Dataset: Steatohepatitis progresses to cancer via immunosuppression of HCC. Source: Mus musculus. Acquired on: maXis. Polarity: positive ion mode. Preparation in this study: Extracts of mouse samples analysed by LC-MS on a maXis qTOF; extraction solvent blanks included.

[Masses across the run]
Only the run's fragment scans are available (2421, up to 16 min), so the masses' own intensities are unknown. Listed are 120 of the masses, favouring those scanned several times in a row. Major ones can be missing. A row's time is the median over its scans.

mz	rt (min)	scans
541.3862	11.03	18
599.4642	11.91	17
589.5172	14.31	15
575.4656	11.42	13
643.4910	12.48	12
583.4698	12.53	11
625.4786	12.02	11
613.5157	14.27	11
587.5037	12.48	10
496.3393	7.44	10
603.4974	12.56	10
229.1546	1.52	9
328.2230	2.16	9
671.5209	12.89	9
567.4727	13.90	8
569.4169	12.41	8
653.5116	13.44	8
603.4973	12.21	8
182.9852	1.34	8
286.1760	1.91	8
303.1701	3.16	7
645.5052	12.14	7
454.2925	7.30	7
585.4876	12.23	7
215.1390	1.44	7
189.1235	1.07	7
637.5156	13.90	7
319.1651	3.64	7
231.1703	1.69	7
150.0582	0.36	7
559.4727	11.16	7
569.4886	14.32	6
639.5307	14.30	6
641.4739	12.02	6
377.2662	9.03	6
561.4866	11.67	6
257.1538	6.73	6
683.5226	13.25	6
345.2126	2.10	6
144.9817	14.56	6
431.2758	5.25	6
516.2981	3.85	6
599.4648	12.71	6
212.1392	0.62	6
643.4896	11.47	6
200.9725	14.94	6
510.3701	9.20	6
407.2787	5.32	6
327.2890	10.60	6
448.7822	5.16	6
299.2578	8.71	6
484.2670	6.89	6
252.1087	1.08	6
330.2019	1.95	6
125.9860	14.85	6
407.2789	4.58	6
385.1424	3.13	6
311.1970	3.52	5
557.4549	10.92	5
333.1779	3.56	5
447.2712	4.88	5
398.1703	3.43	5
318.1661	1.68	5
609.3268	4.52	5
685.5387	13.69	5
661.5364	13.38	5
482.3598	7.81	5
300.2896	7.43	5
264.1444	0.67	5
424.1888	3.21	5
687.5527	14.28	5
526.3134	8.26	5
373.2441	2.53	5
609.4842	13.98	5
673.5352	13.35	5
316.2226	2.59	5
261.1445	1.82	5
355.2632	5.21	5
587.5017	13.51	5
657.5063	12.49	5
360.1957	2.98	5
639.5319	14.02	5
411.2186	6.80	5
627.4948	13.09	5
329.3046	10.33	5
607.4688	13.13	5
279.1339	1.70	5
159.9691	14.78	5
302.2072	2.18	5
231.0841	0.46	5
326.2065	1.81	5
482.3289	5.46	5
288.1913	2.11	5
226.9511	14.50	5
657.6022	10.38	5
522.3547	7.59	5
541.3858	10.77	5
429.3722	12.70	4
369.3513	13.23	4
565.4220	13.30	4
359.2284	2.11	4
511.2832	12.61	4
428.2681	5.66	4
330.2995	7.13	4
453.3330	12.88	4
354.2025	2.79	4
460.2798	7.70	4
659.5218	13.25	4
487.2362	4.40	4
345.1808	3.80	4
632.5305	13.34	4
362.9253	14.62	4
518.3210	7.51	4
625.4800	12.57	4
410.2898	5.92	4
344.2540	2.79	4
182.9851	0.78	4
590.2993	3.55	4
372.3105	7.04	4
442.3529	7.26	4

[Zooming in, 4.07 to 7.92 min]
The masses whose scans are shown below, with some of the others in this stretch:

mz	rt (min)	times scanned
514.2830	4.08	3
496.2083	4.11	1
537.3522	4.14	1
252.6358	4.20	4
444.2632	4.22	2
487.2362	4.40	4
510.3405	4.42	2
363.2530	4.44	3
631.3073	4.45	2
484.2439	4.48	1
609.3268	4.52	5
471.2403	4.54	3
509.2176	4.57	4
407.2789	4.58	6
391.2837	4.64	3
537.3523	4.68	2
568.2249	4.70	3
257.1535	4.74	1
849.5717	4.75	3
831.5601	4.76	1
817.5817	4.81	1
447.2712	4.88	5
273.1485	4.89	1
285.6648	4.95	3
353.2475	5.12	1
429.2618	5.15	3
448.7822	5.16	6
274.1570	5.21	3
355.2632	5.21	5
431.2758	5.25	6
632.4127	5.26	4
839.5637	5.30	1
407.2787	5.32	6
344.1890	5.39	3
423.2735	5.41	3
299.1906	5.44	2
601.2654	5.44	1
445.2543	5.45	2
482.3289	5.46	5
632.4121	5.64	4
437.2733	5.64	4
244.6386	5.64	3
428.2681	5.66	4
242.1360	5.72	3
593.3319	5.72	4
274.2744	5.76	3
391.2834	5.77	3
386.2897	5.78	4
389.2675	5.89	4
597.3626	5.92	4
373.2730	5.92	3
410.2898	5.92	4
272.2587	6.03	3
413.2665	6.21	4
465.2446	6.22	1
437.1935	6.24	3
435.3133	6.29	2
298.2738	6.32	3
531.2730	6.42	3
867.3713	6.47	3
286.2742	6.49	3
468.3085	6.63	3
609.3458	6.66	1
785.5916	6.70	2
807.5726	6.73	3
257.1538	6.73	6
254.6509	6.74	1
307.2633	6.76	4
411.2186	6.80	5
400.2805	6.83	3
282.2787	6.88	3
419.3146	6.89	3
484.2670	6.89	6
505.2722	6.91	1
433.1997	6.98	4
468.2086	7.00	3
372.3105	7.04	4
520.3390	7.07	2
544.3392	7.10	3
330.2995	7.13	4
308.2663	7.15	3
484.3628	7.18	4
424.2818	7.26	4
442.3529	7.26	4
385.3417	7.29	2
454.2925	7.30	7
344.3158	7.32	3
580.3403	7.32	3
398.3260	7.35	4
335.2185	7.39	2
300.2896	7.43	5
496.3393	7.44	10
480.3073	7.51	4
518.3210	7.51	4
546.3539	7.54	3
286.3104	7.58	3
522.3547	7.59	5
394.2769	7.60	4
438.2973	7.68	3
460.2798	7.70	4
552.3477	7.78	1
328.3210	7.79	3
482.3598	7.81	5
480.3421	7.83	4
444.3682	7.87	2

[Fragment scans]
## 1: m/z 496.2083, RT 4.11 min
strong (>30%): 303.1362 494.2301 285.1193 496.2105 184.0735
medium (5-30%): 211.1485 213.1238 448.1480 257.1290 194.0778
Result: No formula scored well. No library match.

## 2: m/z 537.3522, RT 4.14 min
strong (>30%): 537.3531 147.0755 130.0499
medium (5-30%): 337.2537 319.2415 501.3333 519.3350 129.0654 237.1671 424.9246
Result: The ion is C29H49N2O7+. Estimated probability 1.00. Likely class: Steroids and steroid derivatives.
Peak assignments:
  129.0654 C5H9N2O2+
  130.0499 C5H8NO3+
  147.0755 C5H11N2O3+
  501.3333 C29H45N2O5+ (2 H2O lost)
  537.3531 precursor

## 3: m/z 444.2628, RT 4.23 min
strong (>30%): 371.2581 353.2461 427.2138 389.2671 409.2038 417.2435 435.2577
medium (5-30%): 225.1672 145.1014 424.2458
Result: Fragments with one fitting formula: 145.1014 C11H13+. No formula scored well. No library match.

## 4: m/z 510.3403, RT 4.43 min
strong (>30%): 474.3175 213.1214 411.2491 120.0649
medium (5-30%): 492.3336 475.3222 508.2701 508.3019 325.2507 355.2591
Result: Ion formula probably C28H48NO7+. This scan alone may not settle the call.

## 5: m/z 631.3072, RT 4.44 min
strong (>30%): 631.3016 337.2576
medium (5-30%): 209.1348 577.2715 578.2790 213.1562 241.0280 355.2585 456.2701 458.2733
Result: No formula scored well. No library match.

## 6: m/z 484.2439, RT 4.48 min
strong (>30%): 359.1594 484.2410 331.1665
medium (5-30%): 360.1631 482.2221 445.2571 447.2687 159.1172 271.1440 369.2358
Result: Fragments with one fitting formula: 159.1172 C12H15+. No formula scored well. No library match.

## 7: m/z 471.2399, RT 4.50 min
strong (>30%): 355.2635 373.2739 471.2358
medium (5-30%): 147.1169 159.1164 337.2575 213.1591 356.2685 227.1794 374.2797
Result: Ion formula probably C24H39O7S+.

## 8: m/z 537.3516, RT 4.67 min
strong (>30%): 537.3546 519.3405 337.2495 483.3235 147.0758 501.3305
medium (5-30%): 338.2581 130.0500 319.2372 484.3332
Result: [M+H]+ of C29H48N2O7; probably Gln-CA, CC(CCC(=O)NC(CCC(N)=O)C(=O)O)C1CCC2C3C(O)CC4CC(O)CCC4(C)C3CC(O)C12C or a near isomer. Estimated probability 0.88.
Ranked candidates for C29H48N2O7 [M+H]+:
  26% Gln-CA, CC(CCC(=O)NC(CCC(N)=O)C(=O)O)C1CCC2C3C(O)CC4CC(O)CCC4(C)C3CC(O)C12C
  74% none of these
Peak assignments:
  130.0500 C5H8NO3+
  147.0758 C5H11N2O3+
  319.2372 C19H31N2O2+
  337.2495 C19H33N2O3+
  483.3235 C29H43N2O4+ (3 H2O lost)
  501.3305 C29H45N2O5+ (2 H2O lost)
  519.3405 C29H47N2O6+ (H2O lost)
  537.3546 precursor

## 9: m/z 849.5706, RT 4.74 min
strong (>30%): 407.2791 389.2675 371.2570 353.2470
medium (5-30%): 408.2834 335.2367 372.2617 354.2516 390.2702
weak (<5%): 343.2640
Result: Ion formula probably C48H81O12+. Estimated probability 0.82.
Peak assignments:
  335.2367 C24H31O+
  343.2640 C23H35O2+
  353.2470 C24H33O2+
  371.2570 C24H35O3+
  389.2675 C24H37O4+
  407.2791 C24H39O5+

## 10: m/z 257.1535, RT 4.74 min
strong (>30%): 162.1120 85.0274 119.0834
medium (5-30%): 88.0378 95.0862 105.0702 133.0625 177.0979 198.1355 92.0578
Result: Ion formula probably C17H21O2+. Some main peaks are unassigned, so the spectrum may be mixed.

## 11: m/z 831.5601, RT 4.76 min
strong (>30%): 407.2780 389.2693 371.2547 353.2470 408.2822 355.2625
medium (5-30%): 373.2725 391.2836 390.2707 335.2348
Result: The ion is C48H79O11+. This ion alone may not settle the call. Estimated probability 0.95.
Peak assignments:
  335.2348 C24H31O+
  353.2470 C24H33O2+
  355.2625 C24H35O2+
  373.2725 C24H37O3+
  389.2693 C24H37O4+
  391.2836 C24H39O4+
  407.2780 C24H39O5+

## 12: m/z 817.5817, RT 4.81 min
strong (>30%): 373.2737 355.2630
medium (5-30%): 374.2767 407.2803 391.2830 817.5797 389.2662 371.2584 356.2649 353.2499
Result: The ion is C48H81O10+. Estimated probability 1.00.
Peak assignments:
  355.2630 C24H35O2+
  371.2584 C24H35O3+
  373.2737 C24H37O3+
  389.2662 C24H37O4+
  391.2830 C24H39O4+
  407.2803 C24H39O5+

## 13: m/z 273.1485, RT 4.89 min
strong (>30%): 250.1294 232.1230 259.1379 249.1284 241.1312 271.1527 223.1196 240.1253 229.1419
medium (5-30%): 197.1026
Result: No formula scored well. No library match.

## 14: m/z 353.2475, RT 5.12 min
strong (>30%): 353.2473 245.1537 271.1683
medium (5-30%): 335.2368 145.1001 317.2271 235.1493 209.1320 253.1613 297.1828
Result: The ion is C24H33O2+. Estimated probability 1.00.
Peak assignments:
  145.1001 C11H13+
  209.1320 C16H17+
  235.1493 C18H19+
  245.1537 C16H21O2+
  271.1683 C18H23O2+ (C6H10 lost)
  297.1828 C20H25O2+ (C4H8 lost)
  317.2271 C24H29+ (2 H2O lost)
  335.2368 C24H31O+ (H2O lost)
  353.2473 precursor

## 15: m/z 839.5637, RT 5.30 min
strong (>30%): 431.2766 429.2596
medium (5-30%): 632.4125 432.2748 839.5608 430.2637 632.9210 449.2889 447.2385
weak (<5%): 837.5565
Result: The ion is C48H80NaO10+. Estimated probability 1.00.
Peak assignments:
  447.2385 C25H35O7+

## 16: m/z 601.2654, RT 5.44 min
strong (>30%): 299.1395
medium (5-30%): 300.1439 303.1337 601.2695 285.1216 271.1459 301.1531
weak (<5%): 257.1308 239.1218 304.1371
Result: The ion is C33H37N4O7+. Estimated probability 0.95.
Peak assignments:
  285.1216 C16H17N2O3+
  299.1395 C17H19N2O3+
  301.1531 C17H21N2O3+
  303.1337 C16H19N2O4+
  601.2695 precursor

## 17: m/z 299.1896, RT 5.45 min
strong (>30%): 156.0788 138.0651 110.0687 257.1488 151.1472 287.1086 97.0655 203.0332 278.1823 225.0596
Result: Fragments with one fitting formula: 97.0655 C6H9O+. No formula scored well. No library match.

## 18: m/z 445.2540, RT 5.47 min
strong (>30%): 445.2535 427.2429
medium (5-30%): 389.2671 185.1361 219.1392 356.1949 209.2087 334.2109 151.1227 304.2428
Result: Ion formula probably C24H38NaO6+. This scan alone may not settle the call.

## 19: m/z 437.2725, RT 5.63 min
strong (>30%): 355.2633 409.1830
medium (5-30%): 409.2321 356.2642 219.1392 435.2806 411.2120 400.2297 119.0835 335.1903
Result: No formula scored well. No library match.

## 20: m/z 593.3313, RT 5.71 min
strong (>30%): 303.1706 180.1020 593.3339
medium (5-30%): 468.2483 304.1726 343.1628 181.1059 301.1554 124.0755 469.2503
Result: C33H45N4O6+; most likely C33H44N4O6 as [M+H]+. No structure assigned. Estimated probability 0.99. Likely class: Tetrapyrroles and derivatives.
Ranked candidates for C33H44N4O6 [M+H]+:
  47% Urobilinogen, CCC1=C(C)C(Cc2[nH]c(Cc3[nH]c(CC4NC(=O)C(C)=C4CC)c(C)c3CCC(=O)O)c(CCC(=O)O)c2C)NC1=O
  14% CCC1=C(C)C(Cc2[nH]c(Cc3[nH]c(CC4NC(=O)C(CC)=C4C)c(C)c3CCC(=O)O)c(CCC(=O)O)c2C)NC1=O
  39% none of these
Peak assignments:
  124.0755 C7H10NO+
  180.1020 C10H14NO2+
  301.1554 C17H21N2O3+
  303.1706 C17H23N2O3+
  343.1628 C14H23N4O6+
  468.2483 C26H34N3O5+
  593.3339 precursor

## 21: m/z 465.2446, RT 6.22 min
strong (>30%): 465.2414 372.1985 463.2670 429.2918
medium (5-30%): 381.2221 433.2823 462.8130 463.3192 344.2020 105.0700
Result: Fragments with one fitting formula: 105.0700 C8H9+. No formula scored well. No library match.

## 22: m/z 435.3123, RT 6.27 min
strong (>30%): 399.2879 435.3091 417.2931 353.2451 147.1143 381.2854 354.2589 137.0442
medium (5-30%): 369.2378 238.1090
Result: No formula scored well. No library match.

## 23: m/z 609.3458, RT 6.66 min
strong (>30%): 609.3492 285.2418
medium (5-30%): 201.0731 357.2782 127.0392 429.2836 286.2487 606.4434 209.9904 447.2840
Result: Precursor loses C6H12O6 to 429.2836, C12H20O10 to 285.2418. Fragments with one fitting formula: 127.0392 C6H7O3+. No formula scored well. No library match.

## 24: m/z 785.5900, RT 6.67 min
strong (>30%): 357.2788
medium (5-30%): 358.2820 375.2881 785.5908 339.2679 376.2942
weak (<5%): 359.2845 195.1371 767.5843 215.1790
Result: The ion is C48H81O8+. Estimated probability 1.00.
Peak assignments:
  339.2679 C24H35O+
  357.2788 C24H37O2+
  375.2881 C24H39O3+
  785.5908 precursor

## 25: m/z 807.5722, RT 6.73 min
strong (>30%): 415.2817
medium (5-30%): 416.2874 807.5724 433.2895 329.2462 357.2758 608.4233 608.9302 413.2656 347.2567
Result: The ion is C48H80NaO8+. Estimated probability 1.00.
Peak assignments:
  357.2758 C22H38NaO2+
  413.2656 C24H38NaO4+
  807.5724 precursor

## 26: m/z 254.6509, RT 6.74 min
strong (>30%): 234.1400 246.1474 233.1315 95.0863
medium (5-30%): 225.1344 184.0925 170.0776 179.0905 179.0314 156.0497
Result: No formula scored well. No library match.

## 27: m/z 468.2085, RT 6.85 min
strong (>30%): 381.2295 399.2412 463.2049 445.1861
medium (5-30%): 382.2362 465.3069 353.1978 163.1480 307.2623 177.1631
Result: Fragments with one fitting formula: 163.1480 C12H19+. No formula scored well. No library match.

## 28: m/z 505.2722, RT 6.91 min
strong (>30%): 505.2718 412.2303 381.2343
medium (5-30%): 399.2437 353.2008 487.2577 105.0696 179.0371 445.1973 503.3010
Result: Fragments with one fitting formula: 105.0696 C8H9+. Ranked ion formulas (unconfirmed): C27H41N2O5S+ 0.18. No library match.

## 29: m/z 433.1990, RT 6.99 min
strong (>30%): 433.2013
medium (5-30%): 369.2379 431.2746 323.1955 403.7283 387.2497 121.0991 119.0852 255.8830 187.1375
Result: Fragments with one fitting formula: 119.0852 C9H11+. No formula scored well. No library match.

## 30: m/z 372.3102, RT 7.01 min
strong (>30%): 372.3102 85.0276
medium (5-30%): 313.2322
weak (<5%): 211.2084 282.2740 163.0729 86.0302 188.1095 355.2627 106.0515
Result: The ion is C21H42NO4+. Estimated probability 0.98.
Peak assignments:
  85.0276 C4H5O2+
  372.3102 precursor

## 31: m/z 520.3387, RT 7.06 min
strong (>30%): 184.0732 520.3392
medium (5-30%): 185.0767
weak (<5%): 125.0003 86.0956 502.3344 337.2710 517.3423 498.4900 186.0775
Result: Lipid LPC 18:2 (C26H50NO7P, [M+H]+), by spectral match.
Peak assignments:
  86.0956 C5H12N+
  125.0003 C2H6O4P+
  184.0732 C5H15NO4P+
  520.3392 precursor

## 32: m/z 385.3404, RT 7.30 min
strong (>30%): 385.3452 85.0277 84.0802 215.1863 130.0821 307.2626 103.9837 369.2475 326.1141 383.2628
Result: Fragments with one fitting formula: 85.0277 C4H5O2+, 84.0802 C5H10N+. No formula scored well. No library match.

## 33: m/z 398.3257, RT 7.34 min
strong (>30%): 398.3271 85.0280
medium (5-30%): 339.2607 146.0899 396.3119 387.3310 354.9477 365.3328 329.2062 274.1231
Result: The ion is C23H44NO4+. Estimated probability 0.94.
Peak assignments:
  85.0280 C4H5O2+
  398.3271 precursor

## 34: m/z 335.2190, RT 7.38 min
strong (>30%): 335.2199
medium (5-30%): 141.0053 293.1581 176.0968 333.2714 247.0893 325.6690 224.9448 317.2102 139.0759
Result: Ion formula probably C18H32NaO4+. This ion alone may not settle the call.

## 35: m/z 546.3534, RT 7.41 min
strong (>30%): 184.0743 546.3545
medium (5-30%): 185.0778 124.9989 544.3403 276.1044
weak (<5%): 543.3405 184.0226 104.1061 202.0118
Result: [M+H]+ of LPC 20:3, C28H52NO7P (rule-based lipid annotation).
Peak assignments:
  104.1061 C5H14NO+
  124.9989 C2H6O4P+
  546.3545 precursor

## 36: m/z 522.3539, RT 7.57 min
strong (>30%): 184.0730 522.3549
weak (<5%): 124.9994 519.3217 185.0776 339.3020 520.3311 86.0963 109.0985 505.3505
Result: The ion is C26H53NO7P+. Estimated probability 1.00. Likely class: Glycerophospholipids.
Peak assignments:
  124.9994 C2H6O4P+
  184.0730 C5H15NO4P+
  522.3549 precursor

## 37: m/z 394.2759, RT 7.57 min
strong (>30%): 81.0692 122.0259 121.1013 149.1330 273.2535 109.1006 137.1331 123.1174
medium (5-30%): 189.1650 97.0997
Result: The ion is C23H40NO2S+. Estimated probability 0.99. Likely class: Prenol lipids.
Peak assignments:
  81.0692 C6H9+
  109.1006 C8H13+
  121.1013 C9H13+
  123.1174 C9H15+
  137.1331 C10H17+
  149.1330 C11H17+

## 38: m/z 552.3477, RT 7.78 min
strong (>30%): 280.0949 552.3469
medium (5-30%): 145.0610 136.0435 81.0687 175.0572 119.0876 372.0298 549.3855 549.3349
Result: No formula scored well. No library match.

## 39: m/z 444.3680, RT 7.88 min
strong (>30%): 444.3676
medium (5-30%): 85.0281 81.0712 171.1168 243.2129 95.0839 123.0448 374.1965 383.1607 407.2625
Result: Ion formula probably C25H50NO5+. This scan alone may not settle the call.

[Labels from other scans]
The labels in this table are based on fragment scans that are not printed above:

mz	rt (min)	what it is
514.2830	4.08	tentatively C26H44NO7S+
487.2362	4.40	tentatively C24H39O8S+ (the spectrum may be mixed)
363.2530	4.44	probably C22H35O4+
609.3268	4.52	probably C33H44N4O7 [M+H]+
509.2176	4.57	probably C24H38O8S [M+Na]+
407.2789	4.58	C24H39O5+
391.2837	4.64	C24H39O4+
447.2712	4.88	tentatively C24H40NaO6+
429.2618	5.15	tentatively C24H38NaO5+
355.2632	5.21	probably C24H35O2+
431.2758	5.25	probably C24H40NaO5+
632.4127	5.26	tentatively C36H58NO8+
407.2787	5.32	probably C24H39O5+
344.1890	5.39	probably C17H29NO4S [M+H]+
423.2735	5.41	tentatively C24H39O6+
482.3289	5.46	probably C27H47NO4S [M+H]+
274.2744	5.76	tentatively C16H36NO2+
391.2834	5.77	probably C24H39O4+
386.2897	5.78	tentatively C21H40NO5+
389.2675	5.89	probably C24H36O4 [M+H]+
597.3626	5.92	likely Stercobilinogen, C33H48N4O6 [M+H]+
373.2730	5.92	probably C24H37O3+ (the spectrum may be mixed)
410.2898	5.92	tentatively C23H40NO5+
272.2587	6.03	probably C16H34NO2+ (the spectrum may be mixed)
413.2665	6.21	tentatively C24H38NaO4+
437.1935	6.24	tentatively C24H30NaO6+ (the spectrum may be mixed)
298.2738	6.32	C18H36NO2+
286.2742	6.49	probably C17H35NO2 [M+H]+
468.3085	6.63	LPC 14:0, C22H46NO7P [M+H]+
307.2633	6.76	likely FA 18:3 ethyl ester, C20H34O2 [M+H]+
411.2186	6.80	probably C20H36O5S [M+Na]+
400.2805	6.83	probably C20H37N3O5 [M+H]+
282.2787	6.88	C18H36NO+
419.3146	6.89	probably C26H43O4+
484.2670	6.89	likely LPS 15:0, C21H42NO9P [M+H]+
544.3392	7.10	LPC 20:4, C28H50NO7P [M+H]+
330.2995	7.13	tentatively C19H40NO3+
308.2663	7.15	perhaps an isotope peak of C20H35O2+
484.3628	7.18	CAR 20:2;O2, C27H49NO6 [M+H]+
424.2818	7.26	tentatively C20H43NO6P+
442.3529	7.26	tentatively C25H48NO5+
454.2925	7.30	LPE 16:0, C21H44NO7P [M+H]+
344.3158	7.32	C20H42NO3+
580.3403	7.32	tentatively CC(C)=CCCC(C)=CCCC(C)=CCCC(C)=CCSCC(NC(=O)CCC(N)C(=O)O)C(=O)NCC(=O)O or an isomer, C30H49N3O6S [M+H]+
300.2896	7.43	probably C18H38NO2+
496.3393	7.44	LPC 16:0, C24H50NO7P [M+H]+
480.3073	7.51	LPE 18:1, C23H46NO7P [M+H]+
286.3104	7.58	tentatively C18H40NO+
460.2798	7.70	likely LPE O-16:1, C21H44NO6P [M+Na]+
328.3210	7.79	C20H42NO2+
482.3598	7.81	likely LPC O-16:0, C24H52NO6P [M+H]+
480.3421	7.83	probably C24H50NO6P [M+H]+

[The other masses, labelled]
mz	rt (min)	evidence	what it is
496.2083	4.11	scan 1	no label
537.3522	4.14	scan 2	C29H49N2O7+
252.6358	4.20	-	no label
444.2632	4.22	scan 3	no label
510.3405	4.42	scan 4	tentatively C28H48NO7+
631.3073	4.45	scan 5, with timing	probably [M+Na]+ of the molecule that gives 609.3268 (C33H44N4O7)
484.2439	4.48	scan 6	no label
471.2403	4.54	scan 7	tentatively C24H39O7S+
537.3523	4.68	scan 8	likely Gln-CA or an isomer, C29H48N2O7 [M+H]+
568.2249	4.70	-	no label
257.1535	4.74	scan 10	tentatively C17H21O2+ (the spectrum may be mixed)
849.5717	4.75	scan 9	tentatively C48H81O12+
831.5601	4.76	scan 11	probably C48H79O11+
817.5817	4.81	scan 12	C48H81O10+
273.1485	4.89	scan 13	no label
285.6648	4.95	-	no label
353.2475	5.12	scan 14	C24H33O2+
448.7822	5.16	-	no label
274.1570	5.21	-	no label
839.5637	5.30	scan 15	C48H80NaO10+
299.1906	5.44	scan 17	no label
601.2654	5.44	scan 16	C33H37N4O7+
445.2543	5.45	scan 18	tentatively C24H38NaO6+
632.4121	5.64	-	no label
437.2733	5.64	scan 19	no label
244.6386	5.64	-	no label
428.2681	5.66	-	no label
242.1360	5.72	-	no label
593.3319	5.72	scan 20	probably C33H44N4O6 [M+H]+
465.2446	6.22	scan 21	no label
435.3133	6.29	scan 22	no label
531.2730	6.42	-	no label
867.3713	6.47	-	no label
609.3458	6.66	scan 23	no label
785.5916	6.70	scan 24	C48H81O8+
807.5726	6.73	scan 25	C48H80NaO8+
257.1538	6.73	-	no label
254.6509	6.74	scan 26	no label
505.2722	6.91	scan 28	no label
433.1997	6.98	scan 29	no label
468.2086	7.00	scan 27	no label
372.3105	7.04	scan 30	C21H42NO4+
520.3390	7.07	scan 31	putatively LPC 18:2, C26H50NO7P [M+H]+
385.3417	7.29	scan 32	no label
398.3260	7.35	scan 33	C23H44NO4+
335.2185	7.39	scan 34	tentatively C18H32NaO4+
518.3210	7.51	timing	probably [M+Na]+ of the molecule that gives 496.3393 (LPC 16:0)
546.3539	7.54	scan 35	LPC 20:3, C28H52NO7P [M+H]+
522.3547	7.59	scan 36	C26H53NO7P+
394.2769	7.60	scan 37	C23H40NO2S+
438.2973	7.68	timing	probably [M+H]+ of the molecule that gives 460.2798 (likely LPE O-16:1)
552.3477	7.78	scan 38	no label
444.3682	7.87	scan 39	tentatively C25H50NO5+

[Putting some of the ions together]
- At 4.52 min, 2 masses probably come from one molecule, C33H44N4O7: 609.3268 [M+H]+ and 631.3073 [M+Na]+.
- At 7.44 min, 2 masses probably come from one molecule, LPC 16:0 (C24H50NO7P): 496.3393 [M+H]+ and 518.3210 [M+Na]+.
- At 7.70 min, 2 masses probably come from one molecule, likely LPE O-16:1 (C21H44NO6P): 460.2798 [M+Na]+ and 438.2973 [M+H]+.